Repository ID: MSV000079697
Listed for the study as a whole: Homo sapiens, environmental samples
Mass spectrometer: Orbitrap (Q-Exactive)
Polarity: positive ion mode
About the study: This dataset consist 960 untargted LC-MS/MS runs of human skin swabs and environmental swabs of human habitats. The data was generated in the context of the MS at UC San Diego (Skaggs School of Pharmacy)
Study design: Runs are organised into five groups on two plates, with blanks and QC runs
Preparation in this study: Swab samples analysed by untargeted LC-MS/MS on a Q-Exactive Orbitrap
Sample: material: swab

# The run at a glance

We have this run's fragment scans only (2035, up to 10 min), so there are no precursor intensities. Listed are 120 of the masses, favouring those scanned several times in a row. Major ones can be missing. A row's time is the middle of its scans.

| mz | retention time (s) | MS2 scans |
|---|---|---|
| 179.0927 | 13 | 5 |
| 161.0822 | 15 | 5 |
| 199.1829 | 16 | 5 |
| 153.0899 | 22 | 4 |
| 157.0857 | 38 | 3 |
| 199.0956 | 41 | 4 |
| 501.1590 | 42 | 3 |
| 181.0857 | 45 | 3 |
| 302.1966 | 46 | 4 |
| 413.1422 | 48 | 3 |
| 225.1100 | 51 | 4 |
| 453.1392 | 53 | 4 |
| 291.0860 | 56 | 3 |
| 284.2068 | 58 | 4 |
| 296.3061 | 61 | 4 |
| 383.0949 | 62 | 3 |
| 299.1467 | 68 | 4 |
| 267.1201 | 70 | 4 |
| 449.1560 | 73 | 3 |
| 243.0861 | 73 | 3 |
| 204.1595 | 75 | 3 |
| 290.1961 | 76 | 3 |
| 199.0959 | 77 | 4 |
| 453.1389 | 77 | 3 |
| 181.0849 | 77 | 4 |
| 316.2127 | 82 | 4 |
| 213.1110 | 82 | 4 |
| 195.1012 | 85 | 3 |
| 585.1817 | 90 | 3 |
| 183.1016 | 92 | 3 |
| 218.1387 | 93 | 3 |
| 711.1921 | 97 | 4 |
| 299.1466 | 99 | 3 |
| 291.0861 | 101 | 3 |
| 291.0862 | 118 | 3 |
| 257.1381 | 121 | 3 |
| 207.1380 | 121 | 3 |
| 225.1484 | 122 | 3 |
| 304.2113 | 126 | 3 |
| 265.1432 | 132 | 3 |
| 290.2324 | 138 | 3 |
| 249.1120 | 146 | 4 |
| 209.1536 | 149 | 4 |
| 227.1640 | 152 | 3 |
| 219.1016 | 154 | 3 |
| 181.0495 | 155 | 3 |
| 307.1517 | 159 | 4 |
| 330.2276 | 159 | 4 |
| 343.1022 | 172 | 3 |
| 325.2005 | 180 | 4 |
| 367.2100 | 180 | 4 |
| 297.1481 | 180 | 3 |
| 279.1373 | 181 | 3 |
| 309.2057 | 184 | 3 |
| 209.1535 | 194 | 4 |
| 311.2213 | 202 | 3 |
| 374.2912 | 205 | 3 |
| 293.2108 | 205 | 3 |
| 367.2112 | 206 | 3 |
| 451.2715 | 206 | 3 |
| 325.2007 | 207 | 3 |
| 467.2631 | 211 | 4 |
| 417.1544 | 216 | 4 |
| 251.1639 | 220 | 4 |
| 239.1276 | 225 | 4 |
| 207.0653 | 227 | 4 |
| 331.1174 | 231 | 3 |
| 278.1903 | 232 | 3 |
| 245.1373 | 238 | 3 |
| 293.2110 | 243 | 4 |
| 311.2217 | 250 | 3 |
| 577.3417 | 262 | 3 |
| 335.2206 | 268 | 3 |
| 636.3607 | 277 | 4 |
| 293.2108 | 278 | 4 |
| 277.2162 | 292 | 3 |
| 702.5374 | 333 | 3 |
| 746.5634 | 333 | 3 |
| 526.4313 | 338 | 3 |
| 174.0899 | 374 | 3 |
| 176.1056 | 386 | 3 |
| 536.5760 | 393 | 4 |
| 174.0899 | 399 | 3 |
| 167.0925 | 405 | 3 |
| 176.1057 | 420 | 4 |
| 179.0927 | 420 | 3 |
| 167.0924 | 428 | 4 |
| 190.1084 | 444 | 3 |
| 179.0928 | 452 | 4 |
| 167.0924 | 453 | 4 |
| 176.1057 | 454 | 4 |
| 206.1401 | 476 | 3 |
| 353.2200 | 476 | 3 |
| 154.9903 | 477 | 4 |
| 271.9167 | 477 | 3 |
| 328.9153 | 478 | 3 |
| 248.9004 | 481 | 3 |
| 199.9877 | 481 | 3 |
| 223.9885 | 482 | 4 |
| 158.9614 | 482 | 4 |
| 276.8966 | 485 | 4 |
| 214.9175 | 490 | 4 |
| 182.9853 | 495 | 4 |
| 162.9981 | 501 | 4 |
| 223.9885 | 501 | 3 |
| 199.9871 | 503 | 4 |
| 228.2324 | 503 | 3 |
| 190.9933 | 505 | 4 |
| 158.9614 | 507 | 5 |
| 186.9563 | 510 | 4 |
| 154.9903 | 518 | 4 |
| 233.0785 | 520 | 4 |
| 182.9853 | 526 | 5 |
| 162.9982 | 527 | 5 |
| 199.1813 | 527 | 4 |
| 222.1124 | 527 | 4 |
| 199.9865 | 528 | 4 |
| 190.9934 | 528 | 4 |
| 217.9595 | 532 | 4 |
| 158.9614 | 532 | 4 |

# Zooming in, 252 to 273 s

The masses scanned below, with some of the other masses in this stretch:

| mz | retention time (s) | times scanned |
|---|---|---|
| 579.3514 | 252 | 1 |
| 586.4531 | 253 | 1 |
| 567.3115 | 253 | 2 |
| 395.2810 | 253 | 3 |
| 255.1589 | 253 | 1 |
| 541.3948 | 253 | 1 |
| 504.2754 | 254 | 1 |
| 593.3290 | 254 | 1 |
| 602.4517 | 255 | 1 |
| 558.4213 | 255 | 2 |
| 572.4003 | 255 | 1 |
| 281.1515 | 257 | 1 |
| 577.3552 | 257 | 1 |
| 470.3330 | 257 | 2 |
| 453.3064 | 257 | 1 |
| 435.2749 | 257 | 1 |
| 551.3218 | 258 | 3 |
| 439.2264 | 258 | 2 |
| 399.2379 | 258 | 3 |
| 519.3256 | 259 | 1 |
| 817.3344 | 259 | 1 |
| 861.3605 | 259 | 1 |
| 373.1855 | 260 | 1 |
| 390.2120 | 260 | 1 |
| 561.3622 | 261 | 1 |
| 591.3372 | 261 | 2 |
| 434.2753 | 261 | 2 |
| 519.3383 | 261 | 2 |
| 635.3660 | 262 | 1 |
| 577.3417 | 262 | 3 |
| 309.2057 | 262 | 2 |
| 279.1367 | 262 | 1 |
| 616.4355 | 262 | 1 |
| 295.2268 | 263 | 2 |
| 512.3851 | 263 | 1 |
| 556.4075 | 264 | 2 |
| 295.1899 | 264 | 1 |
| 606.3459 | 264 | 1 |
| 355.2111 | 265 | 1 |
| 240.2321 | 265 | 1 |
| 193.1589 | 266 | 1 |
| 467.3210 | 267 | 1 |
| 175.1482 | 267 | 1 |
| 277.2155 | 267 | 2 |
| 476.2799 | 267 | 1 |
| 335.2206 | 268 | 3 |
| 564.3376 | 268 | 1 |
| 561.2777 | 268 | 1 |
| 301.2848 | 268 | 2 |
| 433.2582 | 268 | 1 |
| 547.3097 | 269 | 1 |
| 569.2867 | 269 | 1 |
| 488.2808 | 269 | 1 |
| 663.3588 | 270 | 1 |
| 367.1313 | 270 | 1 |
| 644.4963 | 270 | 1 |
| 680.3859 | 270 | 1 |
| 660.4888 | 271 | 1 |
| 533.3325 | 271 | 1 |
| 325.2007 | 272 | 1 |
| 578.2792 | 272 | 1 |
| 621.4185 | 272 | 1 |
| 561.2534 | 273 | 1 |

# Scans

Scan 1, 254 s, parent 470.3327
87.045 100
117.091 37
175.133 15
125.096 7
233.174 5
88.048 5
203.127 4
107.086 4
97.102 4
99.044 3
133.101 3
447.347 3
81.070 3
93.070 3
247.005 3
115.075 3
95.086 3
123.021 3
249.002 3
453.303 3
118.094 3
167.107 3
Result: Likely formula C22H44O9 ([M+NH4]+, ion C22H48NO9+).
Fragment ions: 87.045: C4H7O2+ | 117.091: C6H13O2+ | 175.133: C9H19O3+ | 203.127: C10H19O4+ | 233.174: C12H25O4+

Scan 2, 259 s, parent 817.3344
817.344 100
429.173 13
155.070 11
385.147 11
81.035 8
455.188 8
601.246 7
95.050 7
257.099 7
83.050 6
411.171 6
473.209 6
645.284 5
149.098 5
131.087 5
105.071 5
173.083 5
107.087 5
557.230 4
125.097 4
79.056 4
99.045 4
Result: By mass alone: 155.070 C8H11O3+, 95.050 C6H7O+.

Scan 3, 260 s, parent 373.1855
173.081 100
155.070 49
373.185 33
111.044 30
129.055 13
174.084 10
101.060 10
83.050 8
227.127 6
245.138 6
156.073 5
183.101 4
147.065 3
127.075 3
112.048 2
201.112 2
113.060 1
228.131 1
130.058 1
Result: Ion formula C18H29O8+; adduct and structure open.
Fragment ions: 83.050: C5H7O+ | 101.060: C5H9O2+ | 111.044: C6H7O2+ | 129.055: C6H9O3+ | 155.070: C8H11O3+ | 173.081: C8H13O4+ | 183.101: C10H15O3+ | 227.127: C12H19O4+ | 245.138: C12H21O5+ | 373.185: C18H29O8+ (precursor)

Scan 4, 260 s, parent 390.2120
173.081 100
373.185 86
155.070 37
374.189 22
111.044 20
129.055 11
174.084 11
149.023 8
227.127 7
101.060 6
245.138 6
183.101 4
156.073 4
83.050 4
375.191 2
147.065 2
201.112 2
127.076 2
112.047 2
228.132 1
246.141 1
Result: Likely formula C18H28O8 ([M+NH4]+, ion C18H32NO8+). Likely class: Carboxylic acids and derivatives.
Fragment ions: 101.060: C5H9O2+ | 111.044: C6H7O2+ | 129.055: C6H9O3+ | 149.023: C8H5O3+ | 155.070: C8H11O3+ | 173.081: C8H13O4+ | 183.101: C10H15O3+ | 227.127: C12H19O4+ | 245.138: C12H21O5+ | 373.185: C18H29O8+ loss of NH3
Candidates for C18H28O8 [M+NH4]+, with the chance of each: O=C1CCCCC(=O)OCCOC(=O)CCCCC(=O)OCCCCO1 (in silico) 0.11 | something else 0.89

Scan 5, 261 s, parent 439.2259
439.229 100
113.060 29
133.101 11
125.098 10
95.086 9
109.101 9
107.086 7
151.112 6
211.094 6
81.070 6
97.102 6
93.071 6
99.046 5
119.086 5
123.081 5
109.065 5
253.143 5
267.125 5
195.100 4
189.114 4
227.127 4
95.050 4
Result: By mass alone: 151.112 C10H15O+, 133.101 C10H13+, 119.086 C9H11+, 113.060 C6H9O2+, 109.101 C8H13+, 109.065 C7H9O+, 107.086 C8H11+, 97.102 C7H13+, 95.086 C7H11+, 95.050 C6H7O+, 81.070 C6H9+.

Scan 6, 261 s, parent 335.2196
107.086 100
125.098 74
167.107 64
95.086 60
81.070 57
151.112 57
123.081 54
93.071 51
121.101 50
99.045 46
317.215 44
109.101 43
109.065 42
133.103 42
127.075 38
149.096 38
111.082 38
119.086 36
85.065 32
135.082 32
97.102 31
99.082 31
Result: By mass alone: 151.112 C10H15O+, 127.075 C7H11O2+, 119.086 C9H11+, 109.101 C8H13+, 109.065 C7H9O+, 107.086 C8H11+, 97.102 C7H13+, 95.086 C7H11+, 85.065 C5H9O+, 81.070 C6H9+.

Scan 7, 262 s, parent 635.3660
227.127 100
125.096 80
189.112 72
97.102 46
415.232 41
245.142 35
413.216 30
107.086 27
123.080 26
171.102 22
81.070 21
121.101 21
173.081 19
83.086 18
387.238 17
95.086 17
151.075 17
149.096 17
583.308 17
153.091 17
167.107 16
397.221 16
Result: By mass alone: 171.102 C9H15O3+, 107.086 C8H11+, 97.102 C7H13+, 95.086 C7H11+, 83.086 C6H11+, 81.070 C6H9+.

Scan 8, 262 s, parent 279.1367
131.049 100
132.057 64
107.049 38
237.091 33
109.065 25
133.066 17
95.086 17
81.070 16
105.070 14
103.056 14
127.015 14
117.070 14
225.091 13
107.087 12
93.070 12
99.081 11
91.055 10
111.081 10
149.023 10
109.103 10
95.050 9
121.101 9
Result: Losses from the precursor: C3H6 to 237.091. By mass alone: 117.070 C9H9+, 111.081 C7H11O+, 109.065 C7H9O+, 107.049 C7H7O+, 105.070 C8H9+, 99.081 C6H11O+, 95.086 C7H11+, 95.050 C6H7O+, 93.070 C7H9+, 91.055 C7H7+, 81.070 C6H9+. Formula candidates: C14H20ClN4+, score 0.25; C11H23N2O4S+, score 0.15.

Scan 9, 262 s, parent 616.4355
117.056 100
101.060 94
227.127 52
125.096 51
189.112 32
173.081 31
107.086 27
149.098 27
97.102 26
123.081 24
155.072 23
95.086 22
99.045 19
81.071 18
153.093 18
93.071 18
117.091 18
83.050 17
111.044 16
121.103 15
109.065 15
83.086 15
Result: By mass alone: 173.081 C8H13O4+, 117.091 C6H13O2+, 111.044 C6H7O2+, 109.065 C7H9O+, 107.086 C8H11+, 101.060 C5H9O2+, 99.045 C5H7O2+, 97.102 C7H13+, 95.086 C7H11+, 83.086 C6H11+, 83.050 C5H7O+.

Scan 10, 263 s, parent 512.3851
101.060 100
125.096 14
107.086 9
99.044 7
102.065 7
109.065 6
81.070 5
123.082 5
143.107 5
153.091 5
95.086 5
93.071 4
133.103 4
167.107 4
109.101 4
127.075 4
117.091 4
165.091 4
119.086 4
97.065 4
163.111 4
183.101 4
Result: By mass alone: 143.107 C8H15O2+, 109.065 C7H9O+, 107.086 C8H11+, 101.060 C5H9O2+, 99.044 C5H7O2+, 81.070 C6H9+.

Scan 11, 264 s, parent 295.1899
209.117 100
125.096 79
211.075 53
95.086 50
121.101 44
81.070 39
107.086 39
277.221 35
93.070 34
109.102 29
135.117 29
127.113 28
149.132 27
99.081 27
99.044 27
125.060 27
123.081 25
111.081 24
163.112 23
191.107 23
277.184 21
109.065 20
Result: Likely formula C17H26O4 ([M+H]+, ion C17H27O4+).
Fragment ions: 81.070: C6H9+ | 93.070: C7H9+ | 95.086: C7H11+ | 99.044: C5H7O2+ | 99.081: C6H11O+ | 107.086: C8H11+ | 109.065: C7H9O+ | 109.102: C8H13+ | 111.081: C7H11O+ | 125.060: C7H9O2+ | 135.117: C10H15+ | 149.132: C11H17+ | 163.112: C11H15O+ | 191.107: C12H15O2+ | 209.117: C12H17O3+ loss of C5H10O

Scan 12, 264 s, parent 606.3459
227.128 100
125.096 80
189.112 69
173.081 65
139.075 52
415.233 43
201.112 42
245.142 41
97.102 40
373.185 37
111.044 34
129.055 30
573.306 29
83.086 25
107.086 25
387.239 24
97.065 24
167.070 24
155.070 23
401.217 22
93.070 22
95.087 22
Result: Tentative composition C29H52NO12+.
Fragment ions: 83.086: C6H11+ | 93.070: C7H9+ | 97.065: C6H9O+ | 97.102: C7H13+ | 107.086: C8H11+ | 111.044: C6H7O2+ | 129.055: C6H9O3+ | 139.075: C8H11O2+ | 155.070: C8H11O3+ | 167.070: C9H11O3+ | 173.081: C8H13O4+ | 189.112: C9H17O4+ | 201.112: C10H17O4+ | 227.128: C12H19O4+ | 373.185: C18H29O8+ | 401.217: C20H33O8+ | 415.233: C21H35O8+

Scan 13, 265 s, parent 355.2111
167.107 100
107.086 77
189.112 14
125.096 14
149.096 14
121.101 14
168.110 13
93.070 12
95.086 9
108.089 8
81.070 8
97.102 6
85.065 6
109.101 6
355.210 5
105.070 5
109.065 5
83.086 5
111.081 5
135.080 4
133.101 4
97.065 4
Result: Likely formula C19H30O6 ([M+H]+, ion C19H31O6+).
Fragment ions: 81.070: C6H9+ | 83.086: C6H11+ | 85.065: C5H9O+ | 93.070: C7H9+ | 95.086: C7H11+ | 97.065: C6H9O+ | 97.102: C7H13+ | 105.070: C8H9+ | 107.086: C8H11+ | 109.065: C7H9O+ | 109.101: C8H13+ | 111.081: C7H11O+ | 133.101: C10H13+ | 167.107: C10H15O2+ | 189.112: C9H17O4+ | 355.210: C19H31O6+ (precursor)

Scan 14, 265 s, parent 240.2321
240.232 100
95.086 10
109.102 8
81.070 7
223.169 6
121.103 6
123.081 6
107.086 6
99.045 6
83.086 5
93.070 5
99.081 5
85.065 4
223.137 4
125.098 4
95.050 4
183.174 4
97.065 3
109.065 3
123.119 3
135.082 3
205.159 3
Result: Tentative composition C15H30NO+.

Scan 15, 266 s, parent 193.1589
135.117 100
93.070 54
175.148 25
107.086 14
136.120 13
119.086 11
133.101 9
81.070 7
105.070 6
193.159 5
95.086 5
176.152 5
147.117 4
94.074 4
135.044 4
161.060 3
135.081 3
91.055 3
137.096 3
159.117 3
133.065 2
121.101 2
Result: Likely formula C13H20O ([M+H]+, ion C13H21O+).
Fragment ions: 81.070: C6H9+ | 93.070: C7H9+ | 95.086: C7H11+ loss of C6H10O | 105.070: C8H9+ loss of C5H12O | 107.086: C8H11+ loss of C5H10O | 119.086: C9H11+ loss of C4H10O | 133.101: C10H13+ loss of C3H8O | 135.117: C10H15+ loss of C3H6O | 147.117: C11H15+ loss of C2H6O | 175.148: C13H19+ loss of H2O | 193.159: C13H21O+ (precursor)
Candidates for C13H20O [M+H]+, with the chance of each: Ionone, CC(=O)C=CC1C(C)=CCCC1(C)C 0.10 | 1-(3-methyl-6-prop-1-en-2-ylcyclohex-2-en-1-yl)propan-2-one, C=C(C)C1CCC(C)=CC1CC(C)=O 0.05 | pseudoionone, CC(=O)C=CC=C(C)CCC=C(C)C 0.04 | something else 0.81

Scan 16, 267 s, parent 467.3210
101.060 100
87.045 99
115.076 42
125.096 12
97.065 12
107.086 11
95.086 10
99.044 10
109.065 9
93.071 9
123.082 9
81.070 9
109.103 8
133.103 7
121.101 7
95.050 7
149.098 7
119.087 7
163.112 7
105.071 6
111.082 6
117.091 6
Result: Tentative composition C23H47O9+. This ion alone may not settle the call.
Fragment ions: 81.070: C6H9+ | 87.045: C4H7O2+ | 95.050: C6H7O+ | 95.086: C7H11+ | 97.065: C6H9O+ | 99.044: C5H7O2+ | 101.060: C5H9O2+ | 107.086: C8H11+ | 109.065: C7H9O+ | 115.076: C6H11O2+ | 117.091: C6H13O2+ | 163.112: C11H15O+

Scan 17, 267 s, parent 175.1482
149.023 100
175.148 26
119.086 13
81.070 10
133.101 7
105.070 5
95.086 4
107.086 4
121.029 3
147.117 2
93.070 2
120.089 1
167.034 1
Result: Ion formula C13H19+; adduct and structure open. This ion alone may not settle the call. Much of the strong signal is not assigned to this ion.

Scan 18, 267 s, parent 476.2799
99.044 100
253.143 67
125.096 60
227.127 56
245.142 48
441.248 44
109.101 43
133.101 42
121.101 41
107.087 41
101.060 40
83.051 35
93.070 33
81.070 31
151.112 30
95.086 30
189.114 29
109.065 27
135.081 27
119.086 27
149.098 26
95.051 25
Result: By mass alone: 151.112 C10H15O+, 133.101 C10H13+, 119.086 C9H11+, 109.101 C8H13+, 109.065 C7H9O+, 101.060 C5H9O2+, 99.044 C5H7O2+, 95.086 C7H11+, 93.070 C7H9+, 81.070 C6H9+.

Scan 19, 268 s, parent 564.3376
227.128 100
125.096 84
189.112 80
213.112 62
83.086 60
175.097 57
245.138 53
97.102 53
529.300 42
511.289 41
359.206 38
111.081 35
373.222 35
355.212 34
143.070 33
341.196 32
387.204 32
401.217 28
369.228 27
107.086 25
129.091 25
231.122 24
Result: Tentative composition C27H50NO11+.
Fragment ions: 83.086: C6H11+ | 97.102: C7H13+ | 107.086: C8H11+ | 111.081: C7H11O+ | 129.091: C7H13O2+ | 143.070: C7H11O3+ | 175.097: C8H15O4+ | 189.112: C9H17O4+ | 213.112: C11H17O4+ | 227.128: C12H19O4+ | 231.122: C11H19O5+ | 245.138: C12H21O5+ | 341.196: C18H29O6+ | 355.212: C19H31O6+ | 359.206: C18H31O7+ | 369.228: C20H33O6+ | 373.222: C19H33O7+ | 401.217: C20H33O8+ | 511.289: C27H43O9+ loss of 2 H2O + NH3 | 529.300: C27H45O10+ loss of H2O + NH3

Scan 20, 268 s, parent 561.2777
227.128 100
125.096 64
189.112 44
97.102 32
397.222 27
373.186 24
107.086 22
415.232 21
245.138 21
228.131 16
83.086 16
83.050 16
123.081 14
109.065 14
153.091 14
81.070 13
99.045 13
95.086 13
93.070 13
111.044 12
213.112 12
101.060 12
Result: By mass alone: 111.044 C6H7O2+, 109.065 C7H9O+, 107.086 C8H11+, 101.060 C5H9O2+, 99.045 C5H7O2+, 97.102 C7H13+, 95.086 C7H11+, 93.070 C7H9+, 83.086 C6H11+, 83.050 C5H7O+, 81.070 C6H9+.

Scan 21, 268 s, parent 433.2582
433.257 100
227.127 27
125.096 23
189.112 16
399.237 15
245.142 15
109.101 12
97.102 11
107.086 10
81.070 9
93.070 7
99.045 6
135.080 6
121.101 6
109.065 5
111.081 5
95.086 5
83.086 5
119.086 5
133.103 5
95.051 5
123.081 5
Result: Tentative composition C25H37O6+. This ion alone may not settle the call.
Fragment ions: 81.070: C6H9+ | 83.086: C6H11+ | 93.070: C7H9+ | 95.086: C7H11+ | 97.102: C7H13+ | 99.045: C5H7O2+ | 107.086: C8H11+ | 109.065: C7H9O+ | 109.101: C8H13+ | 111.081: C7H11O+ | 119.086: C9H11+ | 189.112: C9H17O4+ | 227.127: C12H19O4+ | 433.257: C25H37O6+ (precursor)

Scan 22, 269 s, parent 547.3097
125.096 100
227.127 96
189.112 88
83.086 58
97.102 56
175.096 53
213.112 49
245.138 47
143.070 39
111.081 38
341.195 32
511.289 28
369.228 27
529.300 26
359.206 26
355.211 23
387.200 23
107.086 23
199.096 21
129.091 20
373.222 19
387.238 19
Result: Tentative composition C27H47O11+.
Fragment ions: 83.086: C6H11+ | 97.102: C7H13+ | 107.086: C8H11+ | 111.081: C7H11O+ | 129.091: C7H13O2+ | 143.070: C7H11O3+ | 175.096: C8H15O4+ | 189.112: C9H17O4+ | 199.096: C10H15O4+ | 213.112: C11H17O4+ | 227.127: C12H19O4+ | 245.138: C12H21O5+ | 341.195: C18H29O6+ | 355.211: C19H31O6+ | 359.206: C18H31O7+ | 369.228: C20H33O6+ | 373.222: C19H33O7+ | 387.238: C20H35O7+ | 511.289: C27H43O9+ loss of 2 H2O | 529.300: C27H45O10+ loss of H2O

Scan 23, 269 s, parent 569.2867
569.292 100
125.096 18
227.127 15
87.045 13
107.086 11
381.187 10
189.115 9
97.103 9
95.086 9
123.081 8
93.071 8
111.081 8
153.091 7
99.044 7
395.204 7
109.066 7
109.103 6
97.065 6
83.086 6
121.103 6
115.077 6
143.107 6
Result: By mass alone: 143.107 C8H15O2+, 111.081 C7H11O+, 107.086 C8H11+, 99.044 C5H7O2+, 97.065 C6H9O+, 95.086 C7H11+, 87.045 C4H7O2+, 83.086 C6H11+.

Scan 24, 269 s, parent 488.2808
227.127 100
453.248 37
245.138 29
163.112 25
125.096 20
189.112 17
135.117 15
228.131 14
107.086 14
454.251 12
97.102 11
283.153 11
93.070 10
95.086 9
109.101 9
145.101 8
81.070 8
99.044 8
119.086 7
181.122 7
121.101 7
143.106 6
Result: By mass alone: 163.112 C11H15O+, 145.101 C11H13+, 135.117 C10H15+, 119.086 C9H11+, 109.101 C8H13+, 107.086 C8H11+, 99.044 C5H7O2+, 97.102 C7H13+, 95.086 C7H11+, 93.070 C7H9+, 81.070 C6H9+.

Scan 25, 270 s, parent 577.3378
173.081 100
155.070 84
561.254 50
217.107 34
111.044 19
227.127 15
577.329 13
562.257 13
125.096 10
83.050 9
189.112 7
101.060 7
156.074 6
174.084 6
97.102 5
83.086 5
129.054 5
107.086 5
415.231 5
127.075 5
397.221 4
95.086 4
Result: By mass alone: 173.081 C8H13O4+, 155.070 C8H11O3+, 111.044 C6H7O2+, 101.060 C5H9O2+, 97.102 C7H13+, 83.050 C5H7O+.

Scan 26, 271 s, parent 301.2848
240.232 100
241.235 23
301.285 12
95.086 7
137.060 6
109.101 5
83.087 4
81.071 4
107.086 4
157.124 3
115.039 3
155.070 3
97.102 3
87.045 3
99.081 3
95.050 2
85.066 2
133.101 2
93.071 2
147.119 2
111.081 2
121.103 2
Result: [M+H]+ of C17H36N2O2; probably lauramidopropyl dimethylamine oxide, CCCCCCCCCCCC(=O)NCCC[N+](C)(C)[O-] or a near isomer.
Fragment ions: 95.086: C7H11+ | 109.101: C8H13+ | 240.232: C15H30NO+ loss of C2H7NO | 301.285: C17H37N2O2+ (precursor)

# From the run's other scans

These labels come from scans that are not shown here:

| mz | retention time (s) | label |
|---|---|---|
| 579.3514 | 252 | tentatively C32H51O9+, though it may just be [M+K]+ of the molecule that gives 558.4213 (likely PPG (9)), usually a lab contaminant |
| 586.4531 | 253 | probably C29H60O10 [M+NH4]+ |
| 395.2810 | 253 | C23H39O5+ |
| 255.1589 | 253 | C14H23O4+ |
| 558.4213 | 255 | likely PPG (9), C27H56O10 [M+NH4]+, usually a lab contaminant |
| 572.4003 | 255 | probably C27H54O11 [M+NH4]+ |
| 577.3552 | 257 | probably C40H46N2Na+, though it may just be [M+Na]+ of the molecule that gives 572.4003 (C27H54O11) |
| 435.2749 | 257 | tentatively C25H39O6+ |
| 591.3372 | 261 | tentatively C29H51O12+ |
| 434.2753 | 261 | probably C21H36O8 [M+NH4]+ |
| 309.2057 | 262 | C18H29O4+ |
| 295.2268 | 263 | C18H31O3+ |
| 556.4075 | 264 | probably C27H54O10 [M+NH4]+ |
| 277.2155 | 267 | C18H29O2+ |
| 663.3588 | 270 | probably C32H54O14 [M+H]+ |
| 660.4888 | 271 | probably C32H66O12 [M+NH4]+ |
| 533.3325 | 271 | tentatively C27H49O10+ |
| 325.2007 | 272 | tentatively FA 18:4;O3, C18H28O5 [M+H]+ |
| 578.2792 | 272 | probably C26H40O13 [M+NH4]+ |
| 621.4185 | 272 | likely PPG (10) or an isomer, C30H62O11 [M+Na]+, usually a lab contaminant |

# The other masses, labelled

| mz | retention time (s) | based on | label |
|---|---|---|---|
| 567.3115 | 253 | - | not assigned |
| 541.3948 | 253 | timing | probably [M+H]+ of the molecule that gives 558.4213 (likely PPG (9)), usually a lab contaminant |
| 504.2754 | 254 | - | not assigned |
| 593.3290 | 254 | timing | probably [M+K]+ of the molecule that gives 572.4003 (C27H54O11) |
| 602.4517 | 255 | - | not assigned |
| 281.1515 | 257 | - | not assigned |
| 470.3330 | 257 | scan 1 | probably C22H44O9 [M+NH4]+ |
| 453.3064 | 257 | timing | probably [M+H]+ of the molecule that gives 470.3330 (C22H44O9) |
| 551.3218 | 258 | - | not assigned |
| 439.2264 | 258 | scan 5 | not assigned |
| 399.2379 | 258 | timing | probably [M+H-H2O]+ of the molecule that gives 434.2753 (C21H36O8) |
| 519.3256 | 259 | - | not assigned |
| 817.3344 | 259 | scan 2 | not assigned |
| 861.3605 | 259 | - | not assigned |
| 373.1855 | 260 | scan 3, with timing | probably [M+H]+ of the molecule that gives 390.2120 (C18H28O8) |
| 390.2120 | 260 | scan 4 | probably C18H28O8 [M+NH4]+ |
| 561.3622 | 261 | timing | probably [M+Na]+ of the molecule that gives 556.4075 (C27H54O10) |
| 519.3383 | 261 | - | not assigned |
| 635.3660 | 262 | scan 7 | not assigned |
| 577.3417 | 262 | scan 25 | not assigned |
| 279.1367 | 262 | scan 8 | not assigned |
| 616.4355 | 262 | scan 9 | not assigned |
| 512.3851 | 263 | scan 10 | not assigned |
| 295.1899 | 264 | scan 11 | probably C17H26O4 [M+H]+ |
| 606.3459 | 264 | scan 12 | tentatively C29H52NO12+ |
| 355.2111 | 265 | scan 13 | probably C19H30O6 [M+H]+ |
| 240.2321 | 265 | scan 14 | tentatively C15H30NO+ |
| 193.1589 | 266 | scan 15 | probably C13H20O [M+H]+ |
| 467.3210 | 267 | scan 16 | tentatively C23H47O9+ |
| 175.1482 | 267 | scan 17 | probably C13H19+ (the spectrum may be mixed) |
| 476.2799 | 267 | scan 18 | not assigned |
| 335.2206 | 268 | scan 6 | not assigned |
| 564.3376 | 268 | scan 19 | tentatively C27H50NO11+ |
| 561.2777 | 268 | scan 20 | not assigned |
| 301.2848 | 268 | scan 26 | likely lauramidopropyl dimethylamine oxide or an isomer, C17H36N2O2 [M+H]+, usually a lab contaminant |
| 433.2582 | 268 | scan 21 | tentatively C25H37O6+ |
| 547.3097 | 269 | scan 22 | tentatively C27H47O11+ |
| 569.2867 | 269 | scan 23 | not assigned |
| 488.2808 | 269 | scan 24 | not assigned |
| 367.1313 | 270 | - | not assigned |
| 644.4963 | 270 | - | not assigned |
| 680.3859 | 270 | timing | probably [M+NH4]+ of the molecule that gives 663.3588 (C32H54O14) |
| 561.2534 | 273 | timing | probably [M+H]+ of the molecule that gives 578.2792 (C26H40O13) |

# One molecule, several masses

- At 255 s, 2 masses probably come from one molecule, likely PPG (9) (C27H56O10), usually a lab contaminant: 558.4213 [M+NH4]+ and 541.3948 [M+H]+.
- At 255 s, 2 masses probably come from one molecule, C27H54O11: 572.4003 [M+NH4]+ and 593.3290 [M+K]+.
- At 257 s, 2 masses probably come from one molecule, C22H44O9: 470.3330 [M+NH4]+ and 453.3064 [M+H]+.
- At 260 s, 2 masses probably come from one molecule, C18H28O8: 390.2120 [M+NH4]+ and 373.1855 [M+H]+.
- At 261 s, 2 masses probably come from one molecule, C21H36O8: 434.2753 [M+NH4]+ and 399.2379 [M+H-H2O]+.
- At 264 s, 2 masses probably come from one molecule, C27H54O10: 556.4075 [M+NH4]+ and 561.3622 [M+Na]+.
- At 270 s, 2 masses probably come from one molecule, C32H54O14: 663.3588 [M+H]+ and 680.3859 [M+NH4]+.
- At 272 s, 2 masses probably come from one molecule, C26H40O13: 578.2792 [M+NH4]+ and 561.2534 [M+H]+.